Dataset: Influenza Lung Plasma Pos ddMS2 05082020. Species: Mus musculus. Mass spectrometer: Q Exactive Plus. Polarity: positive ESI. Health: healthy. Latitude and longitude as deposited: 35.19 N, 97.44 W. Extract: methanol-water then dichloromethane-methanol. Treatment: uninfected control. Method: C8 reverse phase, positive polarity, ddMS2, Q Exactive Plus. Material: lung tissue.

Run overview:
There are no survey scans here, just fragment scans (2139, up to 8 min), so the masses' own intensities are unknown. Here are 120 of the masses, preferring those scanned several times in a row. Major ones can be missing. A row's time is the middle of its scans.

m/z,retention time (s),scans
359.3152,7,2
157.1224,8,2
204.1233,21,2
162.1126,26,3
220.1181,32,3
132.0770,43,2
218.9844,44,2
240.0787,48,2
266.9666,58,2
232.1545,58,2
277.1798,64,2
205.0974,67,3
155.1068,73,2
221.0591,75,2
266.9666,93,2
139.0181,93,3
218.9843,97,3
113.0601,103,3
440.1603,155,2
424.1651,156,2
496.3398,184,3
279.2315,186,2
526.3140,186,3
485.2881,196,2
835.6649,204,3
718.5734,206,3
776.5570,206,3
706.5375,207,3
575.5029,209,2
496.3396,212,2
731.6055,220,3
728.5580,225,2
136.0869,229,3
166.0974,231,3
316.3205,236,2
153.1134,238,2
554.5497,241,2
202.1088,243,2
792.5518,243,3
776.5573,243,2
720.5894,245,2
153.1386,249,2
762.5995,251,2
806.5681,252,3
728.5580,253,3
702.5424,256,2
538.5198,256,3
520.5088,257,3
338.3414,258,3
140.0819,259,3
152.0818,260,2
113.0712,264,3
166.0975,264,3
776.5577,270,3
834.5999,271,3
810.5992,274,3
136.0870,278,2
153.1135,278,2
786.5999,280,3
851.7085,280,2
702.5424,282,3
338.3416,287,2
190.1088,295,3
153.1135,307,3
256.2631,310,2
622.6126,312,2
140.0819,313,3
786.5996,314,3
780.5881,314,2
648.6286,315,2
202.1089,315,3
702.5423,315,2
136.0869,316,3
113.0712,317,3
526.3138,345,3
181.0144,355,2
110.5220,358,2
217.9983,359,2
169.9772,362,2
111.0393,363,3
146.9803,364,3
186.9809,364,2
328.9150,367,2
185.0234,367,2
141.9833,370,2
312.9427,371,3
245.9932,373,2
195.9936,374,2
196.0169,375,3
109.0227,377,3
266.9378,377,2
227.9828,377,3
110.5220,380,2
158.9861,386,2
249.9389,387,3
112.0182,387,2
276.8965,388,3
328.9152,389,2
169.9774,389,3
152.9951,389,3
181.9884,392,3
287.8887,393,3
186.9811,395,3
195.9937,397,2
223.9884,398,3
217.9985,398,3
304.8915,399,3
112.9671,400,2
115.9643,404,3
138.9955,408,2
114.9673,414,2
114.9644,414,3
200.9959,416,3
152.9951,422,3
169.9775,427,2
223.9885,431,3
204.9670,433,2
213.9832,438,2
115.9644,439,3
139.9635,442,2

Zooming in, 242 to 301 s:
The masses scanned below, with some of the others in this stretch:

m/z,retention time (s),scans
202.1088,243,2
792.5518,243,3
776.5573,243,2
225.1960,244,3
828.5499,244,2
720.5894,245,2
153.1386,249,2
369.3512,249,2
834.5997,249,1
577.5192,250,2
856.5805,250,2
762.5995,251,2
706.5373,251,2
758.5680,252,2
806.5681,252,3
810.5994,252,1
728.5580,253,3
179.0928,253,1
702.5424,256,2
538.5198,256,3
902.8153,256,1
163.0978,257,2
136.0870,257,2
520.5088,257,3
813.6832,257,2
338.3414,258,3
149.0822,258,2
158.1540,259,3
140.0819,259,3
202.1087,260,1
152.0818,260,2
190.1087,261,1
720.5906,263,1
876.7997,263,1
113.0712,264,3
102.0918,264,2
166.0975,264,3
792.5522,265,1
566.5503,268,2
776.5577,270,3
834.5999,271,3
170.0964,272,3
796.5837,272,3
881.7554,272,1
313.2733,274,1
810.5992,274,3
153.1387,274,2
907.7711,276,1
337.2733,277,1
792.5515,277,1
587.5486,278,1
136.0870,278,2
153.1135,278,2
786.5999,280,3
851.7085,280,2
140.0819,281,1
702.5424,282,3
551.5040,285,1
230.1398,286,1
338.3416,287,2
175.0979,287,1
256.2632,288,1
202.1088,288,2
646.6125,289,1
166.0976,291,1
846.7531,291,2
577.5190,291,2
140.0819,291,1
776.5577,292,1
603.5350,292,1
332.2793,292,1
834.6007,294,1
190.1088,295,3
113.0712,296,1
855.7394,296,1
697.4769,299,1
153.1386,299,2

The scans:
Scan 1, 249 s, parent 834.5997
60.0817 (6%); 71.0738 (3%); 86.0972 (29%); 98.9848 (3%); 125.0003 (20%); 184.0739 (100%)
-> PC 40:6, C48H84NO8P, [M+H]+; phosphatidylcholine by its class-specific fragments.
Fragment ions:
- 60.0817 = C3H10N+
- 86.0972 = C5H12N+
- 125.0003 = C2H6O4P+
- 184.0739 = C5H15NO4P+

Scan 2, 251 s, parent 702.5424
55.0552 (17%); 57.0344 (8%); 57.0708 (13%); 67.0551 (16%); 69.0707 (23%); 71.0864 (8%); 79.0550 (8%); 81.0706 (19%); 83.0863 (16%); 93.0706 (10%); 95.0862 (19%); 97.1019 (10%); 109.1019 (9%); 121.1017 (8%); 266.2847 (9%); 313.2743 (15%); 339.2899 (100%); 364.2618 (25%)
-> Lipid PE O-34:2 (C39H76NO7P, [M+H]+); chains and positions are not fixed. Estimated probability 0.92.
Fragment ions:
- 55.0552 = C4H7+
- 57.0344 = C3H5O+
- 57.0708 = C4H9+
- 67.0551 = C5H7+
- 69.0707 = C5H9+
- 71.0864 = C5H11+
- 79.0550 = C6H7+
- 81.0706 = C6H9+
- 83.0863 = C6H11+
- 93.0706 = C7H9+
- 95.0862 = C7H11+
- 97.1019 = C7H13+
- 109.1019 = C8H13+
- 121.1017 = C9H13+
- 266.2847 = C18H36N+
- 313.2743 = C19H37O3+
- 339.2899 = C21H39O3+
- 364.2618 = C18H39NO4P+

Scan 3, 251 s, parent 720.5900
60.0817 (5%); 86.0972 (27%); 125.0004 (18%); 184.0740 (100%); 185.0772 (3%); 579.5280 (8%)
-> Level 3: PC O-32:0 | C40H82NO7P | [M+H]+.
Fragment ions:
- 60.0817 = C3H10N+
- 86.0972 = C5H12N+
- 125.0004 = C2H6O4P+
- 184.0740 = C5H15NO4P+

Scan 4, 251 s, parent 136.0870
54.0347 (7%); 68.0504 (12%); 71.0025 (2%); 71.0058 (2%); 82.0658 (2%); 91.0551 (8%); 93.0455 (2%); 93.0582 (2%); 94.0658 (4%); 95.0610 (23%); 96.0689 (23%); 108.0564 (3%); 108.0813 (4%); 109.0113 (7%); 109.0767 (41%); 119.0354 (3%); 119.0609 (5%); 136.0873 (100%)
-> The ion is C7H10N3+. Estimated probability 1.00.
Fragment ions:
- 54.0347 = C3H4N+ loss of C4H6N2
- 68.0504 = C4H6N+ loss of C3H4N2
- 82.0658 = C5H8N+ loss of C2H2N2
- 93.0455 = C5H5N2+ loss of C2H5N
- 94.0658 = C6H8N+ loss of CH2N2
- 95.0610 = C5H7N2+ loss of C2H3N
- 108.0564 = C5H6N3+ loss of C2H4
- 109.0767 = C6H9N2+ loss of HCN
- 119.0609 = C7H7N2+ loss of NH3
- 136.0873 = C7H10N3+ (precursor)

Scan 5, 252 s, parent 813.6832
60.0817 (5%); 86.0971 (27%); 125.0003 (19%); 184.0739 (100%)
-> [M+H]+ of SM 42:2;O2, C47H93N2O6P (rule-based lipid annotation).
Fragment ions:
- 60.0817 = C3H10N+
- 86.0971 = C5H12N+
- 125.0003 = C2H6O4P+
- 184.0739 = C5H15NO4P+

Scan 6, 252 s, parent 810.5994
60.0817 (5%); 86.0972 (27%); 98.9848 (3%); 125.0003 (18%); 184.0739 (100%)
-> Lipid: PC 38:4 (C46H84NO8P, [M+H]+).
Fragment ions:
- 60.0817 = C3H10N+
- 86.0972 = C5H12N+
- 125.0003 = C2H6O4P+
- 184.0739 = C5H15NO4P+

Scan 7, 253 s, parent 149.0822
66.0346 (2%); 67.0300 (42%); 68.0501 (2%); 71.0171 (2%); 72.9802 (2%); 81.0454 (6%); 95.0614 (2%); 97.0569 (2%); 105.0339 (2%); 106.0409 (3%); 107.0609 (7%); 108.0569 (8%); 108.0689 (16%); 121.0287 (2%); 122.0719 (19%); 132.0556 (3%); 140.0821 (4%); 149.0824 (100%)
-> The ion is C7H9N4+. Estimated probability 1.00.
Fragment ions:
- 67.0300 = C3H3N2+ loss of C4H6N2
- 68.0501 = C4H6N+ loss of C3H3N3
- 81.0454 = C4H5N2+ loss of C3H4N2
- 95.0614 = C5H7N2+ loss of C2H2N2
- 106.0409 = C5H4N3+ loss of C2H5N
- 107.0609 = C6H7N2+ loss of CH2N2
- 108.0569 = C5H6N3+ loss of C2H3N
- 108.0689 = C6H8N2+•
- 122.0719 = C6H8N3+ loss of HCN
- 132.0556 = C7H6N3+ loss of NH3
- 149.0824 = C7H9N4+ (precursor)

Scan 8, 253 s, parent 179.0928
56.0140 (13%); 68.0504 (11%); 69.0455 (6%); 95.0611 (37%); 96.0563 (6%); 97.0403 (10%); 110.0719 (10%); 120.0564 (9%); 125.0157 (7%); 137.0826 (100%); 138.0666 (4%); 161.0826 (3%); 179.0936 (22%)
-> The ion is C8H11N4O+. Estimated probability 1.00. Likely class: Azoles.
Fragment ions:
- 56.0140 = C2H2NO+
- 68.0504 = C4H6N+
- 69.0455 = C3H5N2+
- 95.0611 = C5H7N2+ loss of C3H4N2O
- 96.0563 = C4H6N3+ loss of C4H5NO
- 97.0403 = C4H5N2O+ loss of C4H6N2
- 110.0719 = C5H8N3+ loss of C3H3NO
- 120.0564 = C6H6N3+ loss of C2H5NO
- 137.0826 = C6H9N4+ loss of C2H2O
- 179.0936 = C8H11N4O+ (precursor)

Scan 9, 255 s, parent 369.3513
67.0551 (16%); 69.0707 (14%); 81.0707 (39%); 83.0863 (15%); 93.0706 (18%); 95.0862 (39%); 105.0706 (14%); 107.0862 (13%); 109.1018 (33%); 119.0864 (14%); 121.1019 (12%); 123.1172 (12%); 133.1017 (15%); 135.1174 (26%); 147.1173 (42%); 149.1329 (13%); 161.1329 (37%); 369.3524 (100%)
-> The ion is C27H45+. Estimated probability 1.00. Likely class: Steroids and steroid derivatives.
Fragment ions:
- 67.0551 = C5H7+
- 69.0707 = C5H9+
- 81.0707 = C6H9+
- 83.0863 = C6H11+
- 93.0706 = C7H9+
- 95.0862 = C7H11+
- 105.0706 = C8H9+
- 107.0862 = C8H11+
- 109.1018 = C8H13+
- 119.0864 = C9H11+
- 121.1019 = C9H13+
- 123.1172 = C9H15+
- 133.1017 = C10H13+
- 135.1174 = C10H15+
- 147.1173 = C11H15+
- 149.1329 = C11H17+
- 161.1329 = C12H17+
- 369.3524 = C27H45+ (precursor)

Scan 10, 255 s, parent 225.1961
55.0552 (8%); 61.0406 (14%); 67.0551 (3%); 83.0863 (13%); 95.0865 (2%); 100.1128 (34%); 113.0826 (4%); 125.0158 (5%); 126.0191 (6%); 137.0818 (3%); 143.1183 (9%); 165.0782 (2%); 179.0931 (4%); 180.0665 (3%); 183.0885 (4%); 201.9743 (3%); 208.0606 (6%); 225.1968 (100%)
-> C13H24N2O, seen as [M+H]+; assigned to Dicyclohexylurea, O=C(NC1CCCCC1)NC1CCCCC1. Estimated probability 0.97.
Fragment ions:
- 55.0552 = C4H7+
- 67.0551 = C5H7+
- 83.0863 = C6H11+ from *C1CCCCC1
- 95.0865 = C7H11+
- 100.1128 = C6H14N+ from *NC1CCCCC1
- 143.1183 = C7H15N2O+ from *NC(=O)NC1CCCCC1
- 225.1968 = C13H25N2O+ (precursor)
Possible structures for C13H24N2O [M+H]+ (probability):
- Dicyclohexylurea, O=C(NC1CCCCC1)NC1CCCCC1: 0.97
- something else: 0.03

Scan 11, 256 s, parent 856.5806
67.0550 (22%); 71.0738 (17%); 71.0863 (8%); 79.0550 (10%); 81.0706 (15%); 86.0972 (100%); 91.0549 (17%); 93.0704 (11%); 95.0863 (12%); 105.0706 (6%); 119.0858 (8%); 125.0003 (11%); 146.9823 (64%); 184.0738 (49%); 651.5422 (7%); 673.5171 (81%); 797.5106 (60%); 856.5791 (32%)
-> Comes out with scan 1, and the two masses fit one molecule, C48H84NO8P, as [M+H]+ there and [M+Na]+ here. So this ion is probably C48H84NNaO8P+.
Fragment ions:
- 67.0550 = C5H7+
- 71.0863 = C5H11+
- 79.0550 = C6H7+
- 81.0706 = C6H9+
- 86.0972 = C5H12N+
- 91.0549 = C7H7+
- 93.0704 = C7H9+
- 95.0863 = C7H11+
- 105.0706 = C8H9+
- 119.0858 = C9H11+
- 146.9823 = C2H5NaO4P+
- 797.5106 = C45H75NaO8P+ loss of C3H9N
- 856.5791 = C48H84NNaO8P+ (precursor)

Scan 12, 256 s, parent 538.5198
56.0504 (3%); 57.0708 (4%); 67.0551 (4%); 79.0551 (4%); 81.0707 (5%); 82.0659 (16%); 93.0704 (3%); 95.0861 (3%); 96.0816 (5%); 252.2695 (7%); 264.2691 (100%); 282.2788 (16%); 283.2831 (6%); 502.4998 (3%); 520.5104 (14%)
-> Cer 18:1;O2/16:0, C34H67NO3, [M+H]+; ceramide by its class-specific fragments.
Fragment ions:
- 57.0708 = C4H9+
- 67.0551 = C5H7+
- 81.0707 = C6H9+
- 82.0659 = C5H8N+
- 96.0816 = C6H10N+
- 252.2695 = C17H34N+
- 264.2691 = C18H34N+
- 520.5104 = C34H66NO2+ loss of H2O

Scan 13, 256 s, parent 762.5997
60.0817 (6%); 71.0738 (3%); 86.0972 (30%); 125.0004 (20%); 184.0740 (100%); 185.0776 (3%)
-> PC 34:0, C42H84NO8P, [M+H]+; phosphatidylcholine by its class-specific fragments. Only the total of carbons and double bonds is known.
Fragment ions:
- 60.0817 = C3H10N+
- 86.0972 = C5H12N+
- 125.0004 = C2H6O4P+
- 184.0740 = C5H15NO4P+

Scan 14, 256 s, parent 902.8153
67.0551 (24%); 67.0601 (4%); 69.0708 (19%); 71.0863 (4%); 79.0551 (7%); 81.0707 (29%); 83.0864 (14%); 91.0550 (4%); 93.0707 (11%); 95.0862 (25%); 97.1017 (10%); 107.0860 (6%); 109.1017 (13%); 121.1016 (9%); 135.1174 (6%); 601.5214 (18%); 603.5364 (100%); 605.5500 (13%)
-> Level 3: TG 54:3 | C57H104O6 | [M+NH4]+.
Fragment ions:
- 67.0551 = C5H7+
- 69.0708 = C5H9+
- 71.0863 = C5H11+
- 79.0551 = C6H7+
- 81.0707 = C6H9+
- 83.0864 = C6H11+
- 93.0707 = C7H9+
- 95.0862 = C7H11+
- 97.1017 = C7H13+
- 107.0860 = C8H11+
- 109.1017 = C8H13+
- 121.1016 = C9H13+
- 135.1174 = C10H15+
- 601.5214 = C39H69O4+
- 603.5364 = C39H71O4+

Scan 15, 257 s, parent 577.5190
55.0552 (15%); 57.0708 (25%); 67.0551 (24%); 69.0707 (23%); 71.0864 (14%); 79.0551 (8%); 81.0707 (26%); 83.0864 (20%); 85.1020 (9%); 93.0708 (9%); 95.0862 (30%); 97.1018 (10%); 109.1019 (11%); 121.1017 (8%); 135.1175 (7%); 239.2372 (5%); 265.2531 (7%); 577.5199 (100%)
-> Best ion formula, uncertain: C37H69O4+.
Fragment ions:
- 55.0552 = C4H7+
- 57.0708 = C4H9+
- 67.0551 = C5H7+
- 69.0707 = C5H9+
- 71.0864 = C5H11+
- 79.0551 = C6H7+
- 81.0707 = C6H9+
- 83.0864 = C6H11+
- 85.1020 = C6H13+
- 93.0708 = C7H9+
- 95.0862 = C7H11+
- 97.1018 = C7H13+
- 109.1019 = C8H13+
- 121.1017 = C9H13+
- 135.1175 = C10H15+
- 265.2531 = C18H33O+
- 577.5199 = C37H69O4+ (precursor)

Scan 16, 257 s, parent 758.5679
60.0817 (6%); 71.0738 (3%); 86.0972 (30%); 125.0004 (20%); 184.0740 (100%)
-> Lipid: PC 34:2 (C42H80NO8P, [M+H]+).
Fragment ions:
- 60.0817 = C3H10N+
- 86.0972 = C5H12N+
- 125.0004 = C2H6O4P+
- 184.0740 = C5H15NO4P+

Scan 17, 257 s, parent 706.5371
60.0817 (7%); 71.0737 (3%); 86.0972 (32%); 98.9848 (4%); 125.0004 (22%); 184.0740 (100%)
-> Level 3: PC 30:0 | C38H76NO8P | [M+H]+. Sum composition; the individual chains are not resolved.
Fragment ions:
- 60.0817 = C3H10N+
- 86.0972 = C5H12N+
- 125.0004 = C2H6O4P+
- 184.0740 = C5H15NO4P+

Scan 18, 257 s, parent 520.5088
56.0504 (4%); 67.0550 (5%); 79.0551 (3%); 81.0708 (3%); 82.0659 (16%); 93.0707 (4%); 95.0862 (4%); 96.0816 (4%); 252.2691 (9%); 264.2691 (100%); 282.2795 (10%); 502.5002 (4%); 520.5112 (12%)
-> Comes out with scan 12, and together they fit one molecule, C34H67NO3, as [M+H]+ there and [M+H-H2O]+ here. ceramide; Cer 18:1;O2/16:0; C34H67NO3; [M+H-H2O]+.
Fragment ions:
- 56.0504 = C3H6N+
- 67.0550 = C5H7+
- 82.0659 = C5H8N+
- 95.0862 = C7H11+
- 96.0816 = C6H10N+
- 252.2691 = C17H34N+
- 264.2691 = C18H34N+
- 282.2795 = C18H36NO+
- 520.5112 = C34H66NO2+ (precursor)

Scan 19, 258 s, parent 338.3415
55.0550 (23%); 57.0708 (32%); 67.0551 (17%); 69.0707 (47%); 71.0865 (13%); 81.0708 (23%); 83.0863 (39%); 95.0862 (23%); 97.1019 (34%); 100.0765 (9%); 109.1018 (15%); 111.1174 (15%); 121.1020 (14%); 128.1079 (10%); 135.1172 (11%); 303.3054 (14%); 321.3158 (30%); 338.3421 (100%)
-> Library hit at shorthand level: FA 22:1 amide | C22H43NO | [M+H]+.
Fragment ions:
- 55.0550 = C4H7+
- 57.0708 = C4H9+
- 67.0551 = C5H7+
- 69.0707 = C5H9+
- 71.0865 = C5H11+
- 81.0708 = C6H9+
- 83.0863 = C6H11+
- 95.0862 = C7H11+
- 97.1019 = C7H13+
- 100.0765 = C5H10NO+
- 109.1018 = C8H13+
- 111.1174 = C8H15+
- 121.1020 = C9H13+
- 128.1079 = C7H14NO+
- 135.1172 = C10H15+
- 303.3054 = C22H39+ loss of H2O + NH3
- 321.3158 = C22H41O+ loss of NH3
- 338.3421 = C22H44NO+ (precursor)

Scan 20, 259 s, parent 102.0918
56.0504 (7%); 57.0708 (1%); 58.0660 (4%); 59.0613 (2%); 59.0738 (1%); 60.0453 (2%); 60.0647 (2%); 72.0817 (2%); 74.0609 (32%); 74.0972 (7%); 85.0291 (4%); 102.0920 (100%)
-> The ion is C5H12NO+. Estimated probability 1.00. Likely class: Carboxylic acids and derivatives.
Fragment ions:
- 56.0504 = C3H6N+ loss of C2H6O
- 57.0708 = C4H9+ loss of CH3NO
- 58.0660 = C3H8N+ loss of C2H4O
- 60.0453 = C2H6NO+ loss of C3H6
- 72.0817 = C4H10N+ loss of CH2O
- 74.0609 = C3H8NO+ loss of C2H4
- 74.0972 = C4H12N+ loss of CO
- 102.0920 = C5H12NO+ (precursor)

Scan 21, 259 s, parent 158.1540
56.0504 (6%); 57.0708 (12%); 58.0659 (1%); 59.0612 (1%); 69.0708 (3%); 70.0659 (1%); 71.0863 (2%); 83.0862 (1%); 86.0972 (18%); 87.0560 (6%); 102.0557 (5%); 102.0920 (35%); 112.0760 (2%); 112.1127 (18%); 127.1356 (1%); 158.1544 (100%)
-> Likely formula C9H19NO ([M+H]+, ion C9H20NO+). Estimated probability 0.93.
Fragment ions:
- 56.0504 = C3H6N+
- 57.0708 = C4H9+
- 58.0659 = C3H8N+
- 69.0708 = C5H9+ loss of C4H11NO
- 71.0863 = C5H11+ loss of C4H9NO
- 86.0972 = C5H12N+ loss of C4H8O
- 102.0920 = C5H12NO+ loss of C4H8
- 112.1127 = C7H14N+ loss of C2H6O
- 158.1544 = C9H20NO+ (precursor)

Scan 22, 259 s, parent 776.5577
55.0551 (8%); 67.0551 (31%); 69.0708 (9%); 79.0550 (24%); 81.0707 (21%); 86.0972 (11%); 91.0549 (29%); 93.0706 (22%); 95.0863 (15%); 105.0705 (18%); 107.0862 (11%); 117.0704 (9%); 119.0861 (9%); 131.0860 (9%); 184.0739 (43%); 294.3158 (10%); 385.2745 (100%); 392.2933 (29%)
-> The ion is C45H79NO7P+. Estimated probability 1.00. Likely class: Glycerophospholipids.
Fragment ions:
- 55.0551 = C4H7+
- 67.0551 = C5H7+
- 69.0708 = C5H9+
- 79.0550 = C6H7+
- 81.0707 = C6H9+
- 86.0972 = C5H12N+
- 91.0549 = C7H7+
- 93.0706 = C7H9+
- 95.0863 = C7H11+
- 105.0705 = C8H9+
- 107.0862 = C8H11+
- 117.0704 = C9H9+
- 119.0861 = C9H11+
- 131.0860 = C10H11+
- 184.0739 = C5H15NO4P+
- 392.2933 = C20H43NO4P+

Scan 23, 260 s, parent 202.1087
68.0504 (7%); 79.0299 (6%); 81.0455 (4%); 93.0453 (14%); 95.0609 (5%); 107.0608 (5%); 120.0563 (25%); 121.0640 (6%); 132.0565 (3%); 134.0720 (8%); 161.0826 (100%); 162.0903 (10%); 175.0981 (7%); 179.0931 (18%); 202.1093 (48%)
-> The ion is C10H12N5+. Estimated probability 0.99.
Fragment ions:
- 68.0504 = C4H6N+
- 79.0299 = C4H3N2+
- 81.0455 = C4H5N2+
- 93.0453 = C5H5N2+
- 95.0609 = C5H7N2+
- 107.0608 = C6H7N2+ loss of C4H5N3
- 120.0563 = C6H6N3+ loss of C4H6N2
- 134.0720 = C7H8N3+ loss of C3H4N2
- 161.0826 = C8H9N4+ loss of C2H3N
- 175.0981 = C9H11N4+ loss of HCN
- 202.1093 = C10H12N5+ (precursor)

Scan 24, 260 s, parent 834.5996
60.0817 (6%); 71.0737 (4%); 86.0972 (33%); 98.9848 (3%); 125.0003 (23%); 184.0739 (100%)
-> PC 40:6, C48H84NO8P, [M+H]+; phosphatidylcholine by its class-specific fragments.
Fragment ions:
- 60.0817 = C3H10N+
- 86.0972 = C5H12N+
- 125.0003 = C2H6O4P+
- 184.0739 = C5H15NO4P+

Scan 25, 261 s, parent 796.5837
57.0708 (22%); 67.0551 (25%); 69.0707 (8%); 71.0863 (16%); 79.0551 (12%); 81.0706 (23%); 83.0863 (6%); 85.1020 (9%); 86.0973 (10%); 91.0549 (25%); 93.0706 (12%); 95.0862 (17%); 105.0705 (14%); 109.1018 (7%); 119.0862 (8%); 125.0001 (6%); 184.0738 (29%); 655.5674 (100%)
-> The ion is C45H83NO8P+. Estimated probability 1.00. Likely class: Glycerophospholipids.
Fragment ions:
- 57.0708 = C4H9+
- 67.0551 = C5H7+
- 69.0707 = C5H9+
- 71.0863 = C5H11+
- 79.0551 = C6H7+
- 81.0706 = C6H9+
- 83.0863 = C6H11+
- 85.1020 = C6H13+
- 86.0973 = C5H12N+
- 91.0549 = C7H7+
- 93.0706 = C7H9+
- 95.0862 = C7H11+
- 105.0705 = C8H9+
- 109.1018 = C8H13+
- 119.0862 = C9H11+
- 125.0001 = C2H6O4P+
- 184.0738 = C5H15NO4P+
- 655.5674 = C43H75O4+

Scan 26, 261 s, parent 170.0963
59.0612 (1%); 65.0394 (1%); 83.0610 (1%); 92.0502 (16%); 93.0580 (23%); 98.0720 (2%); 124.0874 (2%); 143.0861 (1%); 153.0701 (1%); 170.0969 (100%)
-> The ion is C12H12N+. Estimated probability 1.00. Likely class: Benzene and substituted derivatives.
Fragment ions:
- 65.0394 = C5H5+
- 92.0502 = C6H6N+ loss of C6H6
- 93.0580 = C6H7N+•
- 153.0701 = C12H9+ loss of NH3
- 170.0969 = C12H12N+ (precursor)

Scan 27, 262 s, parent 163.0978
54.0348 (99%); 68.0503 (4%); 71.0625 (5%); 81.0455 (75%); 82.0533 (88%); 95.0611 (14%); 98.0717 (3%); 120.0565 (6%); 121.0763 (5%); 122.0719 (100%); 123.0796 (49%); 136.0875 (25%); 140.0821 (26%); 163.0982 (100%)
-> The ion is C8H11N4+. Estimated probability 1.00.
Fragment ions:
- 54.0348 = C3H4N+
- 81.0455 = C4H5N2+ loss of C4H6N2
- 95.0611 = C5H7N2+ loss of C3H4N2
- 120.0565 = C6H6N3+ loss of C2H5N
- 121.0763 = C7H9N2+ loss of CH2N2
- 122.0719 = C6H8N3+ loss of C2H3N
- 123.0796 = C6H9N3+•
- 136.0875 = C7H10N3+ loss of HCN
- 163.0982 = C8H11N4+ (precursor)

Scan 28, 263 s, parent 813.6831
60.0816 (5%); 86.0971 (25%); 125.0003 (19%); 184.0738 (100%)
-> SM 42:2;O2, C47H93N2O6P, [M+H]+; sphingomyelin by its class-specific fragments.
Fragment ions:
- 60.0816 = C3H10N+
- 86.0971 = C5H12N+
- 125.0003 = C2H6O4P+
- 184.0738 = C5H15NO4P+

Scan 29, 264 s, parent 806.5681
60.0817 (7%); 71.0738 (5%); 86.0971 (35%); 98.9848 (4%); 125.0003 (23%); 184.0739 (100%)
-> Level 3: PC 38:6 | C46H80NO8P | [M+H]+.
Fragment ions:
- 60.0817 = C3H10N+
- 86.0971 = C5H12N+
- 125.0003 = C2H6O4P+
- 184.0739 = C5H15NO4P+

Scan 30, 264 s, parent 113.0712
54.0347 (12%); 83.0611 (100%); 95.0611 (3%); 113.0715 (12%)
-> The ion is C5H9N2O+. Estimated probability 1.00.
Fragment ions:
- 54.0347 = C3H4N+ loss of C2H5NO
- 83.0611 = C4H7N2+ loss of CH2O
- 113.0715 = C5H9N2O+ (precursor)
Possible structures for C5H8N2O [M+H]+ (probability):
- 2H-pyrimidin-1-ylmethanol, OCN1C=CC=NC1: 0.24
- N#CCCN1COC1 (in silico): 0.03
- something else: 0.73

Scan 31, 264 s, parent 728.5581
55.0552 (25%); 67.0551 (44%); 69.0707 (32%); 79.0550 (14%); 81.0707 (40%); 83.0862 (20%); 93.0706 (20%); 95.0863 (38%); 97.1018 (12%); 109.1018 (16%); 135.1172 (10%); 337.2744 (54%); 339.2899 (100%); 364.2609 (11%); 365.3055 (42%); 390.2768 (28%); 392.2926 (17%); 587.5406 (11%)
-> The ion is C41H79NO7P+. Estimated probability 0.99. Likely class: Glycerophospholipids.
Fragment ions:
- 55.0552 = C4H7+
- 67.0551 = C5H7+
- 69.0707 = C5H9+
- 79.0550 = C6H7+
- 81.0707 = C6H9+
- 83.0862 = C6H11+
- 93.0706 = C7H9+
- 95.0863 = C7H11+
- 97.1018 = C7H13+
- 109.1018 = C8H13+
- 135.1172 = C10H15+
- 337.2744 = C21H37O3+
- 339.2899 = C21H39O3+
- 392.2926 = C24H40O4+•
- 587.5406 = C39H71O3+

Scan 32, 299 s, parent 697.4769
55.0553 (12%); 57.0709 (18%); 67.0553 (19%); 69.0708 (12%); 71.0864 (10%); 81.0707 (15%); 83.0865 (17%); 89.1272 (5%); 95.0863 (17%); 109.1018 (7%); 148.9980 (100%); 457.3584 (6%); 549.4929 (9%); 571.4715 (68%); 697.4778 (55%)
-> Tentative formulas, best first: C37H71NaO8P+, score 0.78. The first would be C37H71O8P as [M+Na]+. Assuming C37H71NaO8P+: assigned product ions: 571.4715 C35H64NaO4+, 549.4929 C35H65O4+, 148.9980 C2H7NaO4P+, 109.1018 C8H13+, 95.0863 C7H11+, 83.0865 C6H11+, 81.0707 C6H9+, 71.0864 C5H11+, 69.0708 C5H9+, 67.0553 C5H7+, 57.0709 C4H9+, 55.0553 C4H7+. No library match.

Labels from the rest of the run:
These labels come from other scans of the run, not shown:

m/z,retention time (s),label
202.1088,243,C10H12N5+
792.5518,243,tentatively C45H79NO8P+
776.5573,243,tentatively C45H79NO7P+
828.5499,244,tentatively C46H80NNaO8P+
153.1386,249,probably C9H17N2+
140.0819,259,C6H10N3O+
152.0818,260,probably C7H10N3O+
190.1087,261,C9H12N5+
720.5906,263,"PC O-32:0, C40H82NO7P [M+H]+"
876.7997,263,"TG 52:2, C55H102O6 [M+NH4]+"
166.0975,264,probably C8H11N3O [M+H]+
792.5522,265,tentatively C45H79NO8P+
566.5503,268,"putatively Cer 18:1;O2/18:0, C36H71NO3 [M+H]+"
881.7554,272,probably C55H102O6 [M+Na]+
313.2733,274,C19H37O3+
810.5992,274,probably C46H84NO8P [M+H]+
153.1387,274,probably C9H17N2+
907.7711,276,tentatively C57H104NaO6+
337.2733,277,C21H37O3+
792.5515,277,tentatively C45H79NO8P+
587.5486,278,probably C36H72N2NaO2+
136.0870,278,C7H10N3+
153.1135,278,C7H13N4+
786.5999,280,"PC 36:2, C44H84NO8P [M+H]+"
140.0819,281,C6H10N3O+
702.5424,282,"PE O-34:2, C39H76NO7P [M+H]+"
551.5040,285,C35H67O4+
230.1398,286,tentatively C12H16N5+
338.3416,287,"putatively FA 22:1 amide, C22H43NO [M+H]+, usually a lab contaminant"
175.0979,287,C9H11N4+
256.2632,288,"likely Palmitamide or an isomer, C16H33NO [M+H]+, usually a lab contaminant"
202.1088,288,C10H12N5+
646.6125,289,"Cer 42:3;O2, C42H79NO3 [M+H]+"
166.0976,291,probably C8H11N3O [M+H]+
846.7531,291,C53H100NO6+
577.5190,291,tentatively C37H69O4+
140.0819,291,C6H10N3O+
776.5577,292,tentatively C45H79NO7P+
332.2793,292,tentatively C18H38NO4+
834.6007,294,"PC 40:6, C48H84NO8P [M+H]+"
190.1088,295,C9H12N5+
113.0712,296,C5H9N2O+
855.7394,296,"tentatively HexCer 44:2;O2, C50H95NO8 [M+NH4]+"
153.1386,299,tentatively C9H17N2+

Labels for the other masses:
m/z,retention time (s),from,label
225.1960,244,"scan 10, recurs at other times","Dicyclohexylurea, C13H24N2O [M+H]+, usually a lab contaminant (perhaps background, or a peak's tail)"
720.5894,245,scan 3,"PC O-32:0, C40H82NO7P [M+H]+"
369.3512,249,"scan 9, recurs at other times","C27H45+ (perhaps background, or a peak's tail)"
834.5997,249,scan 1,"PC 40:6, C48H84NO8P [M+H]+"
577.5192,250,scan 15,tentatively C37H69O4+
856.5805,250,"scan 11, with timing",probably [M+Na]+ of the molecule that gives 834.5997 (PC 40:6)
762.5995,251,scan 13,"PC 34:0, C42H84NO8P [M+H]+"
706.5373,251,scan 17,"PC 30:0, C38H76NO8P [M+H]+"
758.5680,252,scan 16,"PC 34:2, C42H80NO8P [M+H]+"
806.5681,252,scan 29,"PC 38:6, C46H80NO8P [M+H]+"
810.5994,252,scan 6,"PC 38:4, C46H84NO8P [M+H]+"
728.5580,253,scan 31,C41H79NO7P+
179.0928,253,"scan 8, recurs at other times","C8H11N4O+ (perhaps background, or a peak's tail)"
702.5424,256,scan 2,"PE O-34:2, C39H76NO7P [M+H]+"
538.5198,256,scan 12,"Cer 18:1;O2/16:0, C34H67NO3 [M+H]+"
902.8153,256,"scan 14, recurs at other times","TG 54:3, C57H104O6 [M+NH4]+ (perhaps background, or a peak's tail)"
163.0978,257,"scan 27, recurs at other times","C8H11N4+ (perhaps background, or a peak's tail)"
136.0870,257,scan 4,C7H10N3+
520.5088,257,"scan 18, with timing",probably [M+H-H2O]+ of the molecule that gives 538.5198 (Cer 18:1;O2/16:0)
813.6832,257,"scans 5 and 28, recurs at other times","SM 42:2;O2, C47H93N2O6P [M+H]+ (perhaps background, or a peak's tail)"
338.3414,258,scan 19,"putatively FA 22:1 amide, C22H43NO [M+H]+, usually a lab contaminant"
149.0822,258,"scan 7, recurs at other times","C7H9N4+ (perhaps background, or a peak's tail)"
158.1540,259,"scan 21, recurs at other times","probably C9H19NO [M+H]+ (perhaps background, or a peak's tail)"
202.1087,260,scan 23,C10H12N5+
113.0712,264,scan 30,C5H9N2O+
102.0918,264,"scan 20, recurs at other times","C5H12NO+ (perhaps background, or a peak's tail)"
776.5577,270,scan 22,C45H79NO7P+
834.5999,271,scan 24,"PC 40:6, C48H84NO8P [M+H]+"
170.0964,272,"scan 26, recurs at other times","C12H12N+ (perhaps background, or a peak's tail)"
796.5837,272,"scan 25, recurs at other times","C45H83NO8P+ (perhaps background, or a peak's tail)"
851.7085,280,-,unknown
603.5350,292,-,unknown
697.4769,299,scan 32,unknown

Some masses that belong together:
- At 249 s, 2 masses probably come from one molecule, PC 40:6 (C48H84NO8P): 834.5997 [M+H]+ and 856.5805 [M+Na]+.
- At 256 s, 2 masses probably come from one molecule, Cer 18:1;O2/16:0 (C34H67NO3): 538.5198 [M+H]+ and 520.5088 [M+H-H2O]+.